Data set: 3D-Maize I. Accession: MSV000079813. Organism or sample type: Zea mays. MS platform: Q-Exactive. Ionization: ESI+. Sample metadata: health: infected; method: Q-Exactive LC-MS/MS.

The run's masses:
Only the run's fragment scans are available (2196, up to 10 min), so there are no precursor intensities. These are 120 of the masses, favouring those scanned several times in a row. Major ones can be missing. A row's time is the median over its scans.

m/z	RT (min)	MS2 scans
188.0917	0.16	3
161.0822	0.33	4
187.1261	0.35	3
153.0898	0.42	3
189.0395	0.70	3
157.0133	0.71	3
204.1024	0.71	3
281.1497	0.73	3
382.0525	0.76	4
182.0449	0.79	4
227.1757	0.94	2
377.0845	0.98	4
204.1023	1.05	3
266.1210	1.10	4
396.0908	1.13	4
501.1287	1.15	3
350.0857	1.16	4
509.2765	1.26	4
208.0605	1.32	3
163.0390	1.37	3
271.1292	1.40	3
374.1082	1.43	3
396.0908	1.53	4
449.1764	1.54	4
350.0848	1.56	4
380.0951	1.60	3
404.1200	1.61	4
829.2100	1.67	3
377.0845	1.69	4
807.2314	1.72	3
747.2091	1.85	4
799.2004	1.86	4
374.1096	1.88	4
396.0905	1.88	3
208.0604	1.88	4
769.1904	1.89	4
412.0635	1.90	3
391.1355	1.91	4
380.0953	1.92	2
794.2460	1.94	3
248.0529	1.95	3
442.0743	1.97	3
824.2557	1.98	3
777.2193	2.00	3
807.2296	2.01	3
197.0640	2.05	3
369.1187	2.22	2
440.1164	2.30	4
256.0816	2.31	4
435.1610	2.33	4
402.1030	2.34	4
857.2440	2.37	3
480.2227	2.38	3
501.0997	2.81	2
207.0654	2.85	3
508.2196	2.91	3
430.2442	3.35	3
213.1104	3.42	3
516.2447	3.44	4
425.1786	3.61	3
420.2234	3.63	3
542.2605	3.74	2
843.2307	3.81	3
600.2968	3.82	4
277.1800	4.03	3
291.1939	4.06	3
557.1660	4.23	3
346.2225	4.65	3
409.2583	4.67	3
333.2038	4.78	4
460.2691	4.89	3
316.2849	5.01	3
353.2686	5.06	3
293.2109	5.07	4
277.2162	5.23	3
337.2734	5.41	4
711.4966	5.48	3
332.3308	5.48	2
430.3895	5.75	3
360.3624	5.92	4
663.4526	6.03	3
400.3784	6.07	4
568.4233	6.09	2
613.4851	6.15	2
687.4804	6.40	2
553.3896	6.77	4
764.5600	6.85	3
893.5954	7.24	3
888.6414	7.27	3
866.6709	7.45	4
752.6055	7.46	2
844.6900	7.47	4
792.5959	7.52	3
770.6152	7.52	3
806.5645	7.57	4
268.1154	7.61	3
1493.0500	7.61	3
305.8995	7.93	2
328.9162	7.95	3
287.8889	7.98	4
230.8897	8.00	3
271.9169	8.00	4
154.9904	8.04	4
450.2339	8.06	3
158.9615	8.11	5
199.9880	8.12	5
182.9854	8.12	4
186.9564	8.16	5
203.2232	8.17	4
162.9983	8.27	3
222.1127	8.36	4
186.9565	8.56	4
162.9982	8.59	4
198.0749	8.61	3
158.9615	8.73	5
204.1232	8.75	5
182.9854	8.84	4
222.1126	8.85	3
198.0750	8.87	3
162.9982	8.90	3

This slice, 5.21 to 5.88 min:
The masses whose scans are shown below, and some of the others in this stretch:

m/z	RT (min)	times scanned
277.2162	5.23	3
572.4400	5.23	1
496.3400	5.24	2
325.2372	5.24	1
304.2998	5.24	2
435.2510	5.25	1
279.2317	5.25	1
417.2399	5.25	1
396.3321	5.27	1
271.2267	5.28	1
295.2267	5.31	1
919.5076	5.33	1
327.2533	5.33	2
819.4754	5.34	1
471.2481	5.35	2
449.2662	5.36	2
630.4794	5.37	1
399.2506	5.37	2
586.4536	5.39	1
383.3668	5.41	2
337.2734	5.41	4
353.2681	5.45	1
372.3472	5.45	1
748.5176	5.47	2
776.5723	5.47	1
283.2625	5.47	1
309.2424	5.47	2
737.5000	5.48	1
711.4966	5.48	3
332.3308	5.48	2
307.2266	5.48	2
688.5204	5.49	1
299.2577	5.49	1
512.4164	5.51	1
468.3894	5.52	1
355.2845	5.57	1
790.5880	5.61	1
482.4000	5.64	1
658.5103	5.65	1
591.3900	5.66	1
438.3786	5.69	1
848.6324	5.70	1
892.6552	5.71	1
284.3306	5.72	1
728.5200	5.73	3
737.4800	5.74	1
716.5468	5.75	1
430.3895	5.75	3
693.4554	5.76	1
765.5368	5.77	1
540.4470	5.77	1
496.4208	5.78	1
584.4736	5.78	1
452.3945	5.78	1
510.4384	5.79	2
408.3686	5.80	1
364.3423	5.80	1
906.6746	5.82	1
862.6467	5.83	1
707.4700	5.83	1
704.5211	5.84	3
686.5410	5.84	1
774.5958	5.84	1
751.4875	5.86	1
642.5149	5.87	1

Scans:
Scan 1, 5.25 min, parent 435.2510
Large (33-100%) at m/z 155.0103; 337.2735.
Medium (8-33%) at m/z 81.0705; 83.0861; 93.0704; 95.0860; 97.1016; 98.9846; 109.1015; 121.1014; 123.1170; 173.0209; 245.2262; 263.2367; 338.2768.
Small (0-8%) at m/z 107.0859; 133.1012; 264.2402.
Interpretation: A weak lead: LPA 18:2, C21H39O7P, [M+H]+.
Annotated peaks: 81.0705 = C6H9+; 83.0861 = C6H11+; 93.0704 = C7H9+; 95.0860 = C7H11+; 97.1016 = C7H13+; 98.9846 = H4O4P+; 107.0859 = C8H11+; 109.1015 = C8H13+; 121.1014 = C9H13+; 123.1170 = C9H15+; 133.1012 = C10H13+; 155.0103 = C3H8O5P+; 173.0209 = C3H10O6P+; 245.2262 = C18H29+; 263.2367 = C18H31O+ (C3H9O6P lost); 337.2735 = C21H37O3+ (H3PO4 lost)

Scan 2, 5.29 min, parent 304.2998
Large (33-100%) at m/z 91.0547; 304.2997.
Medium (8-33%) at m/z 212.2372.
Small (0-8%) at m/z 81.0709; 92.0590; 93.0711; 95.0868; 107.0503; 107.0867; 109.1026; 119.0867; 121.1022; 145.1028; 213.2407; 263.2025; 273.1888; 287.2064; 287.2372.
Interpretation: [M]+ of C21H38N; probably Benzododecinium, CCCCCCCCCCCC[N+](C)(C)Cc1ccccc1 or a near isomer. This scan alone may not settle the call.
Annotated peaks: 91.0547 = C7H7+; 212.2372 = C14H30N+ (C7H8 lost); 304.2997 = C21H38N+ (precursor)

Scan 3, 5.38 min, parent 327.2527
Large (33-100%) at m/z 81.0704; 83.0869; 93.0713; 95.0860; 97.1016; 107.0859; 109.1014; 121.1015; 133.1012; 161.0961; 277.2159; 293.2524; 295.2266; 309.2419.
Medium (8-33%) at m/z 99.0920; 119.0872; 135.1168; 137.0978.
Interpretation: Likely formula C19H34O4 ([M+H]+, ion C19H35O4+).
Annotated peaks: 81.0704 = C6H9+; 95.0860 = C7H11+; 97.1016 = C7H13+; 107.0859 = C8H11+; 109.1014 = C8H13+; 121.1015 = C9H13+; 133.1012 = C10H13+; 135.1168 = C10H15+ (C9H20O4 lost); 161.0961 = C11H13O+; 277.2159 = C18H29O2+; 295.2266 = C18H31O3+ (CH4O lost); 309.2419 = C19H33O3+ (H2O lost)

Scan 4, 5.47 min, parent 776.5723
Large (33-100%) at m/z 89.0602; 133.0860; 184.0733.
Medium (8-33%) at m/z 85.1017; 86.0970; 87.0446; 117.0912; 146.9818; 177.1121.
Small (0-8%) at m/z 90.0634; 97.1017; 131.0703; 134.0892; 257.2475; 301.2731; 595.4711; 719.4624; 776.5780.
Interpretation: Fragments with one fitting formula: 117.0912 C6H13O2+, 89.0602 C4H9O2+, 87.0446 C4H7O2+, 86.0970 C5H12N+, 85.1017 C6H13+.

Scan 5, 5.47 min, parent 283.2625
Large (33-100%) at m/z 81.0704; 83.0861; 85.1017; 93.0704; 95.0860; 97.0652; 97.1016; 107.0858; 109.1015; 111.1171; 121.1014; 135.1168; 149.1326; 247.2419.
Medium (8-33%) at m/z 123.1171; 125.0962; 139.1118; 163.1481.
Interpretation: Tentative: FA 18:1 (C18H34O2, [M+H]+). Double-bond position and branching are not determined.
Annotated peaks: 81.0704 = C6H9+; 83.0861 = C6H11+; 85.1017 = C6H13+ (C12H22O2 lost); 93.0704 = C7H9+; 95.0860 = C7H11+ (C11H24O2 lost); 97.0652 = C6H9O+ (C12H26O lost); 97.1016 = C7H13+ (C11H22O2 lost); 107.0858 = C8H11+; 109.1015 = C8H13+ (C10H22O2 lost); 111.1171 = C8H15+ (C10H20O2 lost); 121.1014 = C9H13+; 123.1171 = C9H15+ (C9H20O2 lost); 125.0962 = C8H13O+ (C10H22O lost); 135.1168 = C10H15+; 139.1118 = C9H15O+ (C9H20O lost); 149.1326 = C11H17+; 247.2419 = C18H31+ (2 H2O lost)

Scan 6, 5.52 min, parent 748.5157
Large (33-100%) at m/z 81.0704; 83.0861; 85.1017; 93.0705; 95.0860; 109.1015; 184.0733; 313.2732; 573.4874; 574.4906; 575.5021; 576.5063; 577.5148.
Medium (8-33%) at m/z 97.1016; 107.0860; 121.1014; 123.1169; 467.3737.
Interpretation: Fragments with one fitting formula: 123.1169 C9H15+, 121.1014 C9H13+, 109.1015 C8H13+, 107.0860 C8H11+, 97.1016 C7H13+, 95.0860 C7H11+, 93.0705 C7H9+, 85.1017 C6H13+, 83.0861 C6H11+, 81.0704 C6H9+. Candidate ion formulas, none certain: C39H75NO10P+ 0.18.

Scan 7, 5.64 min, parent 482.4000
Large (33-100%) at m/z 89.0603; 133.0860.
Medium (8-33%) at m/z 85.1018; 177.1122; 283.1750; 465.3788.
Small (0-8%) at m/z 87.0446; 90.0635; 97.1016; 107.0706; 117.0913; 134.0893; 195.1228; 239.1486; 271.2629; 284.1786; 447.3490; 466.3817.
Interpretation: Fragments with one fitting formula: 89.0603 C4H9O2+, 85.1018 C6H13+.

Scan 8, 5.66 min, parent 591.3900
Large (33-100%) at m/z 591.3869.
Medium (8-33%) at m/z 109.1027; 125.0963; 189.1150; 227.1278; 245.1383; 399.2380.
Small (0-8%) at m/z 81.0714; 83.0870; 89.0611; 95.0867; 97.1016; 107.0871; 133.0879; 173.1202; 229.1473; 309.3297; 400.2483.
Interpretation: Best ion formula, uncertain: C32H56NaO8+. This spectrum alone may not be enough to confirm it.
Annotated peaks: 97.1016 = C7H13+; 125.0963 = C8H13O+; 227.1278 = C12H19O4+; 245.1383 = C12H21O5+; 400.2483 = C21H36O7+•; 591.3869 = C32H56NaO8+ (precursor)

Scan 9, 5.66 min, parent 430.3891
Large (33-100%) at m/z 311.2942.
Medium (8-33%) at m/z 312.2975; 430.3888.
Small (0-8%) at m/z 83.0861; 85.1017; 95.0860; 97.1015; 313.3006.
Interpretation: [M]+ of C25H52NO4; a weak lead is bis(2-hydroxyethyl)-methyl-(2-octadecanoyloxyethyl)azanium, CCCCCCCCCCCCCCCCCC(=O)OCC[N+](C)(CCO)CCO or something close to it.
Annotated peaks: 311.2942 = C20H39O2+ (C5H13NO2 lost); 430.3888 = C25H52NO4+ (precursor)

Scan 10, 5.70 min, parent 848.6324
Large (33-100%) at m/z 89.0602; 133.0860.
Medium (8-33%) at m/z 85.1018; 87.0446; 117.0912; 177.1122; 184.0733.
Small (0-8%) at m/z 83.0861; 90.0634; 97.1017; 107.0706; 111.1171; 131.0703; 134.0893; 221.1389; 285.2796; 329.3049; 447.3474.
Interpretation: Likely formula C42H86O15 ([M+NH4]+, ion C42H90NO15+).
Structure candidates for C42H86O15 [M+NH4]+, most likely first: CCCCCCCCCCCCCCOCCOCCOCCOCCOCCOCCOCCOCCOCCOCCOCCOCCOCCOCCO 47%; something else 53%
Annotated peaks: 85.1018 = C6H13+; 87.0446 = C4H7O2+; 89.0602 = C4H9O2+; 97.1017 = C7H13+; 117.0912 = C6H13O2+; 131.0703 = C6H11O3+; 133.0860 = C6H13O3+; 177.1122 = C8H17O4+; 285.2796 = C18H37O2+

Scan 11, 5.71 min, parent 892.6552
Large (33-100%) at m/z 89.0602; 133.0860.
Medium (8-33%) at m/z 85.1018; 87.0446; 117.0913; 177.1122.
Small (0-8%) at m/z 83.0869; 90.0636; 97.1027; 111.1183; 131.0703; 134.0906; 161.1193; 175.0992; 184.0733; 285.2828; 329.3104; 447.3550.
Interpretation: [M+NH4]+ of C44H90O16; a weak lead is CCCCCCCCCCCCCCOCCOCCOCCOCCOCCOCCOCCOCCOCCOCCOCCOCCOCCOCCOCCO or something close to it.
Structure candidates for C44H90O16 [M+NH4]+, most likely first: CCCCCCCCCCCCCCOCCOCCOCCOCCOCCOCCOCCOCCOCCOCCOCCOCCOCCOCCOCCO 33%; something else 67%
Annotated peaks: 85.1018 = C6H13+; 87.0446 = C4H7O2+; 89.0602 = C4H9O2+; 117.0913 = C6H13O2+; 131.0703 = C6H11O3+; 133.0860 = C6H13O3+; 177.1122 = C8H17O4+

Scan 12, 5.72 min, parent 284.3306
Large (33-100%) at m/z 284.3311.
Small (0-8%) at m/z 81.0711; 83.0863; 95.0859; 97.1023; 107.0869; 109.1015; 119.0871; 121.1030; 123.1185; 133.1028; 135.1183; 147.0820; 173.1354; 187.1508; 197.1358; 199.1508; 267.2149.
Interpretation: Best ion formula, uncertain: C19H42N+. This scan alone may not settle the call.

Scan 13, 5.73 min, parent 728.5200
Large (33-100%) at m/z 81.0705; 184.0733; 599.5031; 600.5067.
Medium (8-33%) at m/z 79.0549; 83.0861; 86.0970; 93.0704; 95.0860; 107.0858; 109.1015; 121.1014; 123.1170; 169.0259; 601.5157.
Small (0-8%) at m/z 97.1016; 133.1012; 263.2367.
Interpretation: Best ion formula, uncertain: C40H75NO8P+.
Annotated peaks: 79.0549 = C6H7+; 81.0705 = C6H9+; 83.0861 = C6H11+; 86.0970 = C5H12N+; 93.0704 = C7H9+; 95.0860 = C7H11+; 97.1016 = C7H13+; 107.0858 = C8H11+; 109.1015 = C8H13+; 121.1014 = C9H13+; 123.1170 = C9H15+; 133.1012 = C10H13+; 169.0259 = C4H10O5P+; 184.0733 = C5H15NO4P+; 263.2367 = C18H31O+; 599.5031 = C39H67O4+

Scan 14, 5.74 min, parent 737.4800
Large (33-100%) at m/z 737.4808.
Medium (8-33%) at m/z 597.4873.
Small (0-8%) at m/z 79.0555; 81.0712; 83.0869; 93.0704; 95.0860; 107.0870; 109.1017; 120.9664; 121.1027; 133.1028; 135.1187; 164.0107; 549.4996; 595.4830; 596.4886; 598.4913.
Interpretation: Fragments with one fitting formula: 109.1017 C8H13+, 95.0860 C7H11+, 93.0704 C7H9+.

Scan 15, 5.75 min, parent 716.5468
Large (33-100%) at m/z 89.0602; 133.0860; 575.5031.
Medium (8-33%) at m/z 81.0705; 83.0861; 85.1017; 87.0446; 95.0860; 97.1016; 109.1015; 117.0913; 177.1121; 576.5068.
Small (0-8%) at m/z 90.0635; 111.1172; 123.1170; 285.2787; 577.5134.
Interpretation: Fragments with one fitting formula: 117.0913 C6H13O2+, 109.1015 C8H13+, 97.1016 C7H13+, 95.0860 C7H11+, 89.0602 C4H9O2+, 87.0446 C4H7O2+, 85.1017 C6H13+, 83.0861 C6H11+, 81.0705 C6H9+.

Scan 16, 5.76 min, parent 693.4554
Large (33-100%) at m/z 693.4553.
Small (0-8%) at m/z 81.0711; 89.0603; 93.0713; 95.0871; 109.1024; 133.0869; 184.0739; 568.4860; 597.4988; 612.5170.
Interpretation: Fragments with one fitting formula: 133.0869 C6H13O3+, 89.0603 C4H9O2+.

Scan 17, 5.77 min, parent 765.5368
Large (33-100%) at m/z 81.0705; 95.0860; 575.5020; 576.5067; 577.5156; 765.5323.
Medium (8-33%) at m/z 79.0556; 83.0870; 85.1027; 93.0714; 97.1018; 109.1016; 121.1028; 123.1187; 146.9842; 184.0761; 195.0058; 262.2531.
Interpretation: Best ion formula, uncertain: C38H78NaO13+. This ion alone may not settle the call.
Annotated peaks: 81.0705 = C6H9+; 95.0860 = C7H11+; 97.1018 = C7H13+; 109.1016 = C8H13+; 577.5156 = C35H70NaO4+ (C3H8O9 lost); 765.5323 = C38H78NaO13+ (precursor)

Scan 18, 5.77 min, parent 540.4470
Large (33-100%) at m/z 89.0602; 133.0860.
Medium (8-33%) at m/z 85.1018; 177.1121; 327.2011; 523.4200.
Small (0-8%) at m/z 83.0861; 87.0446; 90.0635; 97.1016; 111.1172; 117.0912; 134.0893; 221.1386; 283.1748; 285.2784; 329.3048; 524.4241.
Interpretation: [M+NH4]+ of C28H58O8; a weak lead is CCCCCCCCCCCCCCOCCOCCOCCOCCOCCOCCOCCO or something close to it. Likely class: Organooxygen compounds.
Annotated peaks: 85.1018 = C6H13+; 97.1016 = C7H13+; 117.0912 = C6H13O2+; 285.2784 = C18H37O2+; 327.2011 = C14H31O8+; 523.4200 = C28H59O8+ (NH3 lost)

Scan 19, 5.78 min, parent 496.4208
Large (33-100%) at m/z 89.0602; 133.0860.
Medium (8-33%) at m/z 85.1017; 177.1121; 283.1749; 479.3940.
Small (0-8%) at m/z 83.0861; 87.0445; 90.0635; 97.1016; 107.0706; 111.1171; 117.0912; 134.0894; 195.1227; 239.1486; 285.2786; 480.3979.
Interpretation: [M+NH4]+ of C26H54O7; a weak lead is 3,6,9,12,15,18-Hexaoxadotriacontan-1-ol, CCCCCCCCCCCCCCOCCOCCOCCOCCOCCOCCO or something close to it.
Annotated peaks: 85.1017 = C6H13+; 97.1016 = C7H13+; 283.1749 = C12H27O7+; 479.3940 = C26H55O7+ (NH3 lost)

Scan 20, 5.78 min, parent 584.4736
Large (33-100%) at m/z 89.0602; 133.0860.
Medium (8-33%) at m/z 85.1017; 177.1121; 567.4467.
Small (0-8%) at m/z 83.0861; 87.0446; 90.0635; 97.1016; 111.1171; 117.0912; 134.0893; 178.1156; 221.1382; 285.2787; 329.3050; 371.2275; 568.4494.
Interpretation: [M+NH4]+ of C30H62O9; a weak lead is CCCCCCCCCCCCCCOCCOCCOCCOCCOCCOCCOCCOCCO or something close to it.
Annotated peaks: 85.1017 = C6H13+; 87.0446 = C4H7O2+; 89.0602 = C4H9O2+; 97.1016 = C7H13+; 117.0912 = C6H13O2+; 133.0860 = C6H13O3+; 177.1121 = C8H17O4+; 285.2787 = C18H37O2+; 371.2275 = C16H35O9+; 567.4467 = C30H63O9+ (NH3 lost)

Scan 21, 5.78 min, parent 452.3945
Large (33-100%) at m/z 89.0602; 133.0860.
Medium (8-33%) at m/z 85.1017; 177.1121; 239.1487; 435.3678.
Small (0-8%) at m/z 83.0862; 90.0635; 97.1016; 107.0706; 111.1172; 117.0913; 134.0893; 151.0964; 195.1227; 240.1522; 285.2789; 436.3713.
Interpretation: [M+NH4]+ of C24H50O6; a weak lead is CCCCCCCCCCCCCCOCCOCCOCCOCCOCCO or something close to it. Likely class: Organooxygen compounds.
Annotated peaks: 85.1017 = C6H13+; 97.1016 = C7H13+; 151.0964 = C6H15O4+; 239.1487 = C10H23O6+; 435.3678 = C24H51O6+ (NH3 lost)

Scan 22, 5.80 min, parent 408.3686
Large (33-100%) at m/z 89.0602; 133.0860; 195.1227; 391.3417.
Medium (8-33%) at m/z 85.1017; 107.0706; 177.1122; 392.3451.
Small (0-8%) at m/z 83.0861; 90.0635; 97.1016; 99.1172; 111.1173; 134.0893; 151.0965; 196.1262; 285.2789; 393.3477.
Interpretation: [M+NH4]+ of C22H46O5; a weak lead is 2-[2-[2-(2-tetradecoxyethoxy)ethoxy]ethoxy]ethanol, CCCCCCCCCCCCCCOCCOCCOCCOCCO or something close to it.
Annotated peaks: 85.1017 = C6H13+; 107.0706 = C4H11O3+; 151.0965 = C6H15O4+; 195.1227 = C8H19O5+; 391.3417 = C22H47O5+ (NH3 lost)

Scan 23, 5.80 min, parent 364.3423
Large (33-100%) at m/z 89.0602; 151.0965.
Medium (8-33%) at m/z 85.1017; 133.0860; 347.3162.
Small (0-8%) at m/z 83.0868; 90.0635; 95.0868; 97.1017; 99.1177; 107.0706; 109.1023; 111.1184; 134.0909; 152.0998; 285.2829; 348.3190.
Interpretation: [M+NH4]+ of C20H42O4; a weak lead is 2-[2-(2-tetradecoxyethoxy)ethoxy]ethanol, CCCCCCCCCCCCCCOCCOCCOCCO or something close to it.
Annotated peaks: 85.1017 = C6H13+; 107.0706 = C4H11O3+; 151.0965 = C6H15O4+; 347.3162 = C20H43O4+ (NH3 lost)

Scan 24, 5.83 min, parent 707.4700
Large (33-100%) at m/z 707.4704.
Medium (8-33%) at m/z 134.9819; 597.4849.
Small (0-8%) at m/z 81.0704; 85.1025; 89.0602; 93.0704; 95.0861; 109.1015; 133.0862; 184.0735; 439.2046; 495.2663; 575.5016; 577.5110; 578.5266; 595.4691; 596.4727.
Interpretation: The ion is C35H72KO11+. This ion alone may not settle the call.
Annotated peaks: 81.0704 = C6H9+; 89.0602 = C4H9O2+; 93.0704 = C7H9+; 95.0861 = C7H11+; 109.1015 = C8H13+; 133.0862 = C6H13O3+; 595.4691 = C34H68KO5+ (CH4O6 lost); 707.4704 = C35H72KO11+ (precursor)

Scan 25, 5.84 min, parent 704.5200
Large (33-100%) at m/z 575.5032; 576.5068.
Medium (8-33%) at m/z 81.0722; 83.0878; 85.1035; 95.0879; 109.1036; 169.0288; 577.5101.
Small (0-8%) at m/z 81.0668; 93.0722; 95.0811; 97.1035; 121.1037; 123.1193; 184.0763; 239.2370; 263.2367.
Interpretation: Likely formula C38H71O8P ([M+NH4]+, ion C38H75NO8P+). This scan alone may not settle the call.
Structure candidates for C38H71O8P [M+NH4]+, most likely first: CCCCCC=CCC=CCCCCCCCC(=O)OC(COC(=O)CCCCCCCCCCCCCCC)COP(=O)(O)OC 25%; CCCCC=CCC=CCCCCCCCC(=O)OC(COC(=O)CCCCCCCCCCCCCCCC)COP(=O)(O)OC 3%; something else 72%
Annotated peaks: 184.0763 = C12H10NO+; 239.2370 = C16H31O+; 263.2367 = C18H31O+; 575.5032 = C37H67O4+

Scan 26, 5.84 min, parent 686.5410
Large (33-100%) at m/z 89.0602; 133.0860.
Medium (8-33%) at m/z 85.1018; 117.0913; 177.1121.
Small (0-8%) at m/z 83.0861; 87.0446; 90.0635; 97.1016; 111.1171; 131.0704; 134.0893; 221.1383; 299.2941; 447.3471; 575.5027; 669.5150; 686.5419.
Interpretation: [M+NH4]+ of C35H72O11; a weak lead is CCCCCCCCCCCCCCCOCCOCCOCCOCCOCCOCCOCCOCCOCCOCCO or something close to it.
Structure candidates for C35H72O11 [M+NH4]+, most likely first: CCCCCCCCCCCCCCCOCCOCCOCCOCCOCCOCCOCCOCCOCCOCCO 40%; something else 60%
Annotated peaks: 83.0861 = C6H11+; 85.1018 = C6H13+; 87.0446 = C4H7O2+; 89.0602 = C4H9O2+; 97.1016 = C7H13+; 117.0913 = C6H13O2+; 133.0860 = C6H13O3+; 177.1121 = C8H17O4+; 299.2941 = C19H39O2+; 686.5419 = C35H76NO11+ (precursor)

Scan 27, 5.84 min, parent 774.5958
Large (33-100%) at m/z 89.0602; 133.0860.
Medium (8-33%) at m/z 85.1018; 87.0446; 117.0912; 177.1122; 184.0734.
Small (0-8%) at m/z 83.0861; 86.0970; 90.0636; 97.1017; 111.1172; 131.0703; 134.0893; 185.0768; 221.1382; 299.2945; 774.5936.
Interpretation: Fragments with one fitting formula: 117.0912 C6H13O2+, 97.1017 C7H13+, 89.0602 C4H9O2+, 87.0446 C4H7O2+, 85.1018 C6H13+.

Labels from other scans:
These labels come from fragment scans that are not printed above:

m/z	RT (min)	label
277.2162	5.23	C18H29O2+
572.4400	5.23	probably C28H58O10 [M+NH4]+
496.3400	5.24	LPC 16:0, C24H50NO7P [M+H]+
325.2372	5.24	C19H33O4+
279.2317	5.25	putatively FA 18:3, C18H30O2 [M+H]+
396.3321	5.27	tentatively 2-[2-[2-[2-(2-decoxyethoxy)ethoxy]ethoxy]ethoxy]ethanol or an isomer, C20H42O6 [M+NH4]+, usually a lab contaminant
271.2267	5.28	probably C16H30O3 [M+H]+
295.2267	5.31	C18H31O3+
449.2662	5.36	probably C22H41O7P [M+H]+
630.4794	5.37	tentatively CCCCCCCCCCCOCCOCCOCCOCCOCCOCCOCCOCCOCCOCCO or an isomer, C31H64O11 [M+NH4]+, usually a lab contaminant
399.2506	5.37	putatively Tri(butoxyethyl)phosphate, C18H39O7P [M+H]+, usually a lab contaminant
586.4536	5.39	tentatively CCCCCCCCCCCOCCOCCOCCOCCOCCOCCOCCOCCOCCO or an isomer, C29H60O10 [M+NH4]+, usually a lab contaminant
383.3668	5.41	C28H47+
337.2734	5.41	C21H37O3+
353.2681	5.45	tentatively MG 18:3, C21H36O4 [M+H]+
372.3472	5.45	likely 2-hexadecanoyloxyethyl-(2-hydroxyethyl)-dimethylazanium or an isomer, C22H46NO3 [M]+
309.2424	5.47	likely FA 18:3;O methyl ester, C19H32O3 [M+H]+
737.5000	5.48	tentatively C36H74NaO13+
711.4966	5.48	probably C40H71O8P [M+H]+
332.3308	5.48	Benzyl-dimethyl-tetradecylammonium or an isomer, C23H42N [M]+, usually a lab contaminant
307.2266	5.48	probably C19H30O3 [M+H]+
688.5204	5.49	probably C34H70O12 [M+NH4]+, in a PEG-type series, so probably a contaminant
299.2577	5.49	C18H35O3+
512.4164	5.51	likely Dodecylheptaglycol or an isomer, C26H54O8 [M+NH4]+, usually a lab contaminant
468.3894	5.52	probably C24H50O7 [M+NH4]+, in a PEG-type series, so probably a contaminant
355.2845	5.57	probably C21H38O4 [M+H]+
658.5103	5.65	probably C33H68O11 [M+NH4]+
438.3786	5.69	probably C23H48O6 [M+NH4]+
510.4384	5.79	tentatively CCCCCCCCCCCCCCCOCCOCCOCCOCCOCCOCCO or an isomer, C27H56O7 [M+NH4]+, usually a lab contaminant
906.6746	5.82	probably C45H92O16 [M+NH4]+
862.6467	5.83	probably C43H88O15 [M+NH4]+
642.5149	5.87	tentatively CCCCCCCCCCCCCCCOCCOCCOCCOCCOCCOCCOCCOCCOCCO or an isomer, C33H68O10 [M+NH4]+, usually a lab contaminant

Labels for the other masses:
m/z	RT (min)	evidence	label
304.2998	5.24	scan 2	likely Benzododecinium or an isomer, C21H38N [M]+, usually a lab contaminant
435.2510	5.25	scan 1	tentatively LPA 18:2, C21H39O7P [M+H]+
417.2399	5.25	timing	probably [M+H-H2O]+ of the molecule that gives 435.2510 (tentatively LPA 18:2)
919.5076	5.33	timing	probably [2M+Na]+ of the molecule that gives 449.2662 (C22H41O7P)
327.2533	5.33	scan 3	probably C19H34O4 [M+H]+
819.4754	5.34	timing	probably [2M+Na]+ of the molecule that gives 399.2506 (putatively Tri(butoxyethyl)phosphate), usually a lab contaminant
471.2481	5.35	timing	probably [M+Na]+ of the molecule that gives 449.2662 (C22H41O7P)
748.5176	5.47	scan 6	unassigned
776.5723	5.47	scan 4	unassigned
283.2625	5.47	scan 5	tentatively FA 18:1 or an isomer, C18H34O2 [M+H]+
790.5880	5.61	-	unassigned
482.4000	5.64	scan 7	unassigned
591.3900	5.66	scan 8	tentatively C32H56NaO8+
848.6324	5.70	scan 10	probably C42H86O15 [M+NH4]+
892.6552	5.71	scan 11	tentatively CCCCCCCCCCCCCCOCCOCCOCCOCCOCCOCCOCCOCCOCCOCCOCCOCCOCCOCCOCCO or an isomer, C44H90O16 [M+NH4]+, usually a lab contaminant
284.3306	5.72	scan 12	tentatively C19H42N+
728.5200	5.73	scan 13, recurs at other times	tentatively C40H75NO8P+ (perhaps background, or a peak's tail)
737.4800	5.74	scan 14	unassigned
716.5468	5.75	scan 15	unassigned
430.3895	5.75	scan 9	tentatively bis(2-hydroxyethyl)-methyl-(2-octadecanoyloxyethyl)azanium or an isomer, C25H52NO4 [M]+, usually a lab contaminant
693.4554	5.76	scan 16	unassigned
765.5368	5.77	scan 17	tentatively C38H78NaO13+
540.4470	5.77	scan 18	tentatively CCCCCCCCCCCCCCOCCOCCOCCOCCOCCOCCOCCO or an isomer, C28H58O8 [M+NH4]+, usually a lab contaminant
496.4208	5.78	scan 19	tentatively 3,6,9,12,15,18-Hexaoxadotriacontan-1-ol or an isomer, C26H54O7 [M+NH4]+, usually a lab contaminant
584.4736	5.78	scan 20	tentatively CCCCCCCCCCCCCCOCCOCCOCCOCCOCCOCCOCCOCCO or an isomer, C30H62O9 [M+NH4]+, usually a lab contaminant
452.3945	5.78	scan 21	tentatively CCCCCCCCCCCCCCOCCOCCOCCOCCOCCO or an isomer, C24H50O6 [M+NH4]+, usually a lab contaminant
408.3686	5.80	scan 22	tentatively 2-[2-[2-(2-tetradecoxyethoxy)ethoxy]ethoxy]ethanol or an isomer, C22H46O5 [M+NH4]+, usually a lab contaminant
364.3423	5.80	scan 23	tentatively 2-[2-(2-tetradecoxyethoxy)ethoxy]ethanol or an isomer, C20H42O4 [M+NH4]+, usually a lab contaminant
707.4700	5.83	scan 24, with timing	probably [M+K]+ of the molecule that gives 686.5410 (C35H72O11), usually a lab contaminant
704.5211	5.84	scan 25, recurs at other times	probably C38H71O8P [M+NH4]+ (perhaps background, or a peak's tail)
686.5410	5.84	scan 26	tentatively CCCCCCCCCCCCCCCOCCOCCOCCOCCOCCOCCOCCOCCOCCOCCO or an isomer, C35H72O11 [M+NH4]+, usually a lab contaminant
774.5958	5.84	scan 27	unassigned
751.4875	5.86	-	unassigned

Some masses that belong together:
- At 5.25 min, 2 masses probably come from one molecule, tentatively LPA 18:2 (C21H39O7P): 435.2510 [M+H]+ and 417.2399 [M+H-H2O]+.
- At 5.36 min, 3 masses probably come from one molecule, C22H41O7P: 449.2662 [M+H]+, 471.2481 [M+Na]+ and 919.5076 [2M+Na]+.
- At 5.37 min, 2 masses probably come from one molecule, putatively Tri(butoxyethyl)phosphate (C18H39O7P), usually a lab contaminant: 399.2506 [M+H]+ and 819.4754 [2M+Na]+.
- At 5.84 min, 2 masses probably come from one molecule, tentatively CCCCCCCCCCCCCCCOCCOCCOCCOCCOCCOCCOCCOCCOCCOCCO or an isomer (C35H72O11), usually a lab contaminant: 686.5410 [M+NH4]+ and 707.4700 [M+K]+.